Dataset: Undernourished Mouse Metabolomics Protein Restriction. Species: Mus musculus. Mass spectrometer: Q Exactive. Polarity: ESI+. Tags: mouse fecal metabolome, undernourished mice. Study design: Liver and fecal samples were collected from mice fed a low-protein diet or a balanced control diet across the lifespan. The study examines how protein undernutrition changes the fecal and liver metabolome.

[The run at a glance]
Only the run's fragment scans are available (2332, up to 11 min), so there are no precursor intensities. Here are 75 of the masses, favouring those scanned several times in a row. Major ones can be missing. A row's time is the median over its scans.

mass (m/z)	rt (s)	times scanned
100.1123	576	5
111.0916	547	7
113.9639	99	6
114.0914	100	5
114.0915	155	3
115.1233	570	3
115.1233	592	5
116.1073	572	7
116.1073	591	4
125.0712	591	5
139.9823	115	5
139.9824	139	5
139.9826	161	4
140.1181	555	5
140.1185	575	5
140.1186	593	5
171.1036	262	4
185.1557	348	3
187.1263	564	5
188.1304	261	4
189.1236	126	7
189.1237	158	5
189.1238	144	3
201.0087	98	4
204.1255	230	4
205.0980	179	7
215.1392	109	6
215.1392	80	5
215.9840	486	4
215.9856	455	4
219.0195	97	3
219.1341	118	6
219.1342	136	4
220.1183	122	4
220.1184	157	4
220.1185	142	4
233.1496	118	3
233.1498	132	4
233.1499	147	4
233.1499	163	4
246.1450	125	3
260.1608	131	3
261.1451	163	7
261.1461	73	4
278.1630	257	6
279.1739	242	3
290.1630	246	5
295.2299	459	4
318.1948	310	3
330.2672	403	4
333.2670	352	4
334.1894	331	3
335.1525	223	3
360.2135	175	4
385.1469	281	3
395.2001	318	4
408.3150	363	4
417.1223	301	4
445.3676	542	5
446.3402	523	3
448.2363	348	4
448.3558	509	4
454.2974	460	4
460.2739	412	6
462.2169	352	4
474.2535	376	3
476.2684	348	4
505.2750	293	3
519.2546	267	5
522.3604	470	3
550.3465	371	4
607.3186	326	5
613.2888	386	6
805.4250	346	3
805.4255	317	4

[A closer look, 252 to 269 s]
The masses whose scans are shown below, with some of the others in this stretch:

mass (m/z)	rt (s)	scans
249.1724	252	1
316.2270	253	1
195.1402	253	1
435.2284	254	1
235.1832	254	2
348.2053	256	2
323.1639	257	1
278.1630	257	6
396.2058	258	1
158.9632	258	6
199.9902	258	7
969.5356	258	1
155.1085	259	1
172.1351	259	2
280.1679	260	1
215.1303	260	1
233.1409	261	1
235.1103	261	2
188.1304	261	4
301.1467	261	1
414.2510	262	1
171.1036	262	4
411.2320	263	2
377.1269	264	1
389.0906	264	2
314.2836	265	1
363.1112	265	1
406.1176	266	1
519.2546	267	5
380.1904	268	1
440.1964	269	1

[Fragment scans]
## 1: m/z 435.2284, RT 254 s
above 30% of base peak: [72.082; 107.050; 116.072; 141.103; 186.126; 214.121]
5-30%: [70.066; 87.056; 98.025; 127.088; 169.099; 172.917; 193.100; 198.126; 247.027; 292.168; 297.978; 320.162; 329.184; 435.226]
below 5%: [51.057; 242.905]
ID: Likely formula C21H30N4O6 ([M+H]+, ion C21H31N4O6+). Estimated probability 0.87. Likely class: Carboxylic acids and derivatives. A better scan would help confirm this.
Peak formulas, by exact mass: 70.066 C4H8N+; 72.082 C4H10N+; 87.056 C3H7N2O+; 98.025 C4H4NO2+; 107.050 C7H7O+; 116.072 C5H10NO2+; 127.088 C6H11N2O+; 141.103 C7H13N2O+; 169.099 C8H13N2O2+; 247.027 C12H7O6+; 320.162 C16H22N3O4+; 435.226 C21H31N4O6+ precursor

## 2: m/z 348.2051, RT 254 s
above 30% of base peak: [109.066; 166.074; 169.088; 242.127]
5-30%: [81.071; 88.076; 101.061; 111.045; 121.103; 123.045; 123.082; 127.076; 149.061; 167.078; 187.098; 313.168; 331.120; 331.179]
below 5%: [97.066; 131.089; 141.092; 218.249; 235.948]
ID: Likely formula C16H26O7 ([M+NH4]+, ion C16H30NO7+). A better scan would help confirm this. Estimated probability 0.79.
Peak formulas, by exact mass: 81.071 C6H9+; 97.066 C6H9O+; 101.061 C5H9O2+; 109.066 C7H9O+; 111.045 C6H7O2+; 121.103 C9H13+; 123.045 C7H7O2+; 123.082 C8H11O+; 127.076 C7H11O2+; 141.092 C8H13O2+; 149.061 C9H9O2+; 169.088 C9H13O3+; 187.098 C9H15O4+; 313.168 C16H25O6+ (H2O + NH3 lost); 331.179 C16H27O7+ (NH3 lost)

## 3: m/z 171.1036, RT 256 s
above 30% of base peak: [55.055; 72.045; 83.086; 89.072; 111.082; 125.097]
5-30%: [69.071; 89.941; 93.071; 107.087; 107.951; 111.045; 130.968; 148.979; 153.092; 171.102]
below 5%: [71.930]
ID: Likely formula C9H14O3 ([M+H]+, ion C9H15O3+). A better scan would help confirm this. Estimated probability 0.75.
Peak formulas, by exact mass: 55.055 C4H7+; 69.071 C5H9+; 83.086 C6H11+ (C3H4O3 lost); 93.071 C7H9+ (C2H6O3 lost); 107.087 C8H11+ (CH2O2 + H2O lost); 111.045 C6H7O2+ (C3H8O lost); 111.082 C7H11O+ (C2H4O2 lost); 125.097 C8H13O+ (CH2O2 lost); 153.092 C9H13O2+ (H2O lost); 171.102 C9H15O3+ precursor

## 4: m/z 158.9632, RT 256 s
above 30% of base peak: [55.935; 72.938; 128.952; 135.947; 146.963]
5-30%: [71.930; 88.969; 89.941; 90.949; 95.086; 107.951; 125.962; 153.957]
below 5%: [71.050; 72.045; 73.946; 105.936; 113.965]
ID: Reads as salt cluster ion. Estimated probability 0.80.

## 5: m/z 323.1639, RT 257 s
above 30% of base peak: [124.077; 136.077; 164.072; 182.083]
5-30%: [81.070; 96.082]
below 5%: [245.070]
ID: Tentative composition C16H23N2O5+. A better scan would help confirm this. Estimated probability 0.76.
Peak formulas, by exact mass: 81.070 C6H9+; 96.082 C6H10N+; 124.077 C7H10NO+; 136.077 C8H10NO+; 164.072 C9H10NO2+; 182.083 C9H12NO3+

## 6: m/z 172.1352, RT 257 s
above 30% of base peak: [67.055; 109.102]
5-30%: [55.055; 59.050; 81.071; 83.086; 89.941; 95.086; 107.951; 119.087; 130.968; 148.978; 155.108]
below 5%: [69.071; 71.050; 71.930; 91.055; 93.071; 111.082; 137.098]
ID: Likely formula C9H14O2 ([M+NH4]+, ion C9H18NO2+). Estimated probability 0.93.
Peak formulas, by exact mass: 55.055 C4H7+; 59.050 C3H7O+; 67.055 C5H7+; 81.071 C6H9+ (C3H9NO2 lost); 83.086 C6H11+ (C3H7NO2 lost); 91.055 C7H7+; 95.086 C7H11+ (C2H7NO2 lost); 109.102 C8H13+ (CH5NO2 lost); 119.087 C9H11+ (2 H2O + NH3 lost); 137.098 C9H13O+ (H2O + NH3 lost); 155.108 C9H15O2+ (NH3 lost)

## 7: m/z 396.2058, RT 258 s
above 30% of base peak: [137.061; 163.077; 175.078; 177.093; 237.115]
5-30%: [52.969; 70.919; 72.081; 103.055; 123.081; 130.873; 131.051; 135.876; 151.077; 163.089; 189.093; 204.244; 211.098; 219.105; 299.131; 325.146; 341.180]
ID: Likely formula C20H26O7 ([M+NH4]+, ion C20H30NO7+). Estimated probability 0.98.
Candidates for C20H26O7 [M+NH4]+, with the chance of each: 0.11 4,7,9,9'-Tetrahydroxy-3,3'-dimethoxy-8-O-4'-neolignan, COc1cc(C(O)C(CO)Oc2ccc(CCCO)cc2OC)ccc1O; 0.06 7-hydroxysecoisolariciresinol, COc1cc(CC(CO)C(CO)C(O)c2ccc(O)c(OC)c2)ccc1O; 0.83 not listed
Peak formulas, by exact mass: 103.055 C8H7+; 123.081 C8H11O+; 131.051 C9H7O+; 137.061 C8H9O2+; 151.077 C9H11O2+; 163.077 C10H11O2+; 175.078 C11H11O2+; 177.093 C11H13O2+; 189.093 C12H13O2+; 211.098 C11H15O4+; 219.105 C13H15O3+; 237.115 C13H17O4+; 299.131 C18H19O4+; 325.146 C20H21O4+

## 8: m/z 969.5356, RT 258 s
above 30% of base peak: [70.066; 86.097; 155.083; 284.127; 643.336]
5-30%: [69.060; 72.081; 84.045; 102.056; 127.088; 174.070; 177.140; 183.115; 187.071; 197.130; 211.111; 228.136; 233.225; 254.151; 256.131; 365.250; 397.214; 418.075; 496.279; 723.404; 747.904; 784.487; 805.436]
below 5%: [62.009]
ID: By mass alone: 102.056 C4H8NO2+, 86.097 C5H12N+, 84.045 C4H6NO+, 72.081 C4H10N+, 70.066 C4H8N+.

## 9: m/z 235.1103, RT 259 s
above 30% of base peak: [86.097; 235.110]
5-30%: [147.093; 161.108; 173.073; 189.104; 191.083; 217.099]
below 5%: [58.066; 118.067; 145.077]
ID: Ion formula C12H15N2O3+; adduct and structure open. A better scan would help confirm this.

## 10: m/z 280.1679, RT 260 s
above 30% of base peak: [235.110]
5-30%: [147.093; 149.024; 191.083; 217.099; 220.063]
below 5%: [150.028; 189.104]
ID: Tentative composition C14H22N3O3+. A better scan would help confirm this. Estimated probability 0.79.
Peak formulas, by exact mass: 147.093 C9H11N2+; 149.024 C8H5O3+; 191.083 C10H11N2O2+ (C4H11NO lost); 217.099 C12H13N2O2+; 235.110 C12H15N2O3+ (C2H7N lost)

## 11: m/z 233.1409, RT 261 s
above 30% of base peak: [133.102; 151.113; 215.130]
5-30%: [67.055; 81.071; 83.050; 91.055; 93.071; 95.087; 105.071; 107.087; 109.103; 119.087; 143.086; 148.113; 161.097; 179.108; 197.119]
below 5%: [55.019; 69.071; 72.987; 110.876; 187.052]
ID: Likely formula C11H20O5 ([M+H]+, ion C11H21O5+). A better scan would help confirm this. Estimated probability 0.80.
Candidates for C11H20O5 [M+H]+, with the chance of each: 0.33 3-hydroxyundecanedioic acid, O=C(O)CCCCCCCC(O)CC(=O)O; 0.67 not listed
Peak formulas, by exact mass: 55.019 C3H3O+; 67.055 C5H7+; 69.071 C5H9+; 81.071 C6H9+; 83.050 C5H7O+; 91.055 C7H7+; 93.071 C7H9+; 95.087 C7H11+; 105.071 C8H9+; 107.087 C8H11+; 109.103 C8H13+; 119.087 C9H11+; 133.102 C10H13+; 143.086 C11H11+; 151.113 C10H15O+; 161.097 C11H13O+; 179.108 C11H15O2+ (3 H2O lost); 197.119 C11H17O3+ (2 H2O lost); 215.130 C11H19O4+ (H2O lost)

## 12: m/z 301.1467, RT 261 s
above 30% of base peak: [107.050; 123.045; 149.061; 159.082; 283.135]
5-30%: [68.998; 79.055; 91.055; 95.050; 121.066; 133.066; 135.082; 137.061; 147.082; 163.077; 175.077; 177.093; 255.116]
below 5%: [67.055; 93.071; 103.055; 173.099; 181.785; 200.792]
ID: Tentative composition C18H21O4+. A better scan would help confirm this. Estimated probability 0.82.
Peak formulas, by exact mass: 68.998 C3HO2+; 79.055 C6H7+; 91.055 C7H7+; 95.050 C6H7O+; 103.055 C8H7+; 107.050 C7H7O+; 121.066 C8H9O+; 123.045 C7H7O2+; 133.066 C9H9O+; 135.082 C9H11O+; 137.061 C8H9O2+; 147.082 C10H11O+; 149.061 C9H9O2+; 159.082 C11H11O+; 163.077 C10H11O2+; 175.077 C11H11O2+; 177.093 C11H13O2+; 283.135 C18H19O3+ (H2O lost)

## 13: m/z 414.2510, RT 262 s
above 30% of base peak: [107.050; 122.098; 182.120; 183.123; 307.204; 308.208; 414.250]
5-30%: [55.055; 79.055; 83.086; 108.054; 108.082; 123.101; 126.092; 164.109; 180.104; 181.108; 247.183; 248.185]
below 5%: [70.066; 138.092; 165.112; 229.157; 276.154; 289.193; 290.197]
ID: By mass alone: 122.098 C8H12N+, 108.082 C7H10N+, 83.086 C6H11+, 79.055 C6H7+, 55.055 C4H7+.

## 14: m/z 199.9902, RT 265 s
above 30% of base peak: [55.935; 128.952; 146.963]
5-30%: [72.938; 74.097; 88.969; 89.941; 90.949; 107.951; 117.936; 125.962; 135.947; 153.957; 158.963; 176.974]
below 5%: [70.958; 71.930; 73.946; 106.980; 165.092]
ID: Reads as inorganic or metal-containing ion. Estimated probability 0.80.

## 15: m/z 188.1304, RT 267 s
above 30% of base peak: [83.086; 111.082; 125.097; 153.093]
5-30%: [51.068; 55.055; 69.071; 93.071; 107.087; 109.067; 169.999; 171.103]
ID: Appears at about the same time as scan 3, and the two masses fit one molecule, C9H14O3, as [M+H]+ there and [M+NH4]+ here. That would make the ion C9H18NO3+.
Peak formulas, by exact mass: 55.055 C4H7+; 69.071 C5H9+; 83.086 C6H11+; 93.071 C7H9+; 107.087 C8H11+; 109.067 C7H9O+; 111.082 C7H11O+ (C2H7NO2 lost); 125.097 C8H13O+ (CH5NO2 lost); 153.093 C9H13O2+ (H2O + NH3 lost); 171.103 C9H15O3+ (NH3 lost)

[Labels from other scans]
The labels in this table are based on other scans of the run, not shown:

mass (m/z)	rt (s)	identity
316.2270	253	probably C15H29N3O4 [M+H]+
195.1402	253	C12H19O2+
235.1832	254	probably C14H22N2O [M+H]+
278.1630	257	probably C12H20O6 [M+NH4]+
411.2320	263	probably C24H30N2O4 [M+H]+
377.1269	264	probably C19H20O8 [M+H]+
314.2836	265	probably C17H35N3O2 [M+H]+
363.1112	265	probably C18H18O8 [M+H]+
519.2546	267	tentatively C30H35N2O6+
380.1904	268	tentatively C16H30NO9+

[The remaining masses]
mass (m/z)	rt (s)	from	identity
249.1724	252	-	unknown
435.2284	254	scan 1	probably C21H30N4O6 [M+H]+
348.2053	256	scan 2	probably C16H26O7 [M+NH4]+
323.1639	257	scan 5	tentatively C16H23N2O5+
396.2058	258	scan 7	probably C20H26O7 [M+NH4]+
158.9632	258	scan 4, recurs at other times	probably a salt cluster ion (perhaps background, or a peak's tail)
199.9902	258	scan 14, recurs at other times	probably an inorganic or metal-containing ion (perhaps background, or a peak's tail)
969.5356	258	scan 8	unknown
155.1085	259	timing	probably [M+H]+ of the molecule that gives 172.1351 (C9H14O2)
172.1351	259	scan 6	probably C9H14O2 [M+NH4]+
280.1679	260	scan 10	tentatively C14H22N3O3+
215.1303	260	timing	probably [M+H-H2O]+ of the molecule that gives 233.1409 (C11H20O5)
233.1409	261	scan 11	probably C11H20O5 [M+H]+
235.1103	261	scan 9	probably C12H15N2O3+
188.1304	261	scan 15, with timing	probably [M+NH4]+ of the molecule that gives 171.1036 (C9H14O3)
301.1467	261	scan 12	tentatively C18H21O4+
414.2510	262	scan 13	unknown
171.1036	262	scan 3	probably C9H14O3 [M+H]+
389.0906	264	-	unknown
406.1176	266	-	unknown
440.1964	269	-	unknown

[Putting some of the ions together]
- At 259 s, 2 masses probably come from one molecule, C9H14O2: 172.1351 [M+NH4]+ and 155.1085 [M+H]+.
- At 261 s, 2 masses probably come from one molecule, C11H20O5: 233.1409 [M+H]+ and 215.1303 [M+H-H2O]+.
- At 262 s, 2 masses probably come from one molecule, C9H14O3: 171.1036 [M+H]+ and 188.1304 [M+NH4]+.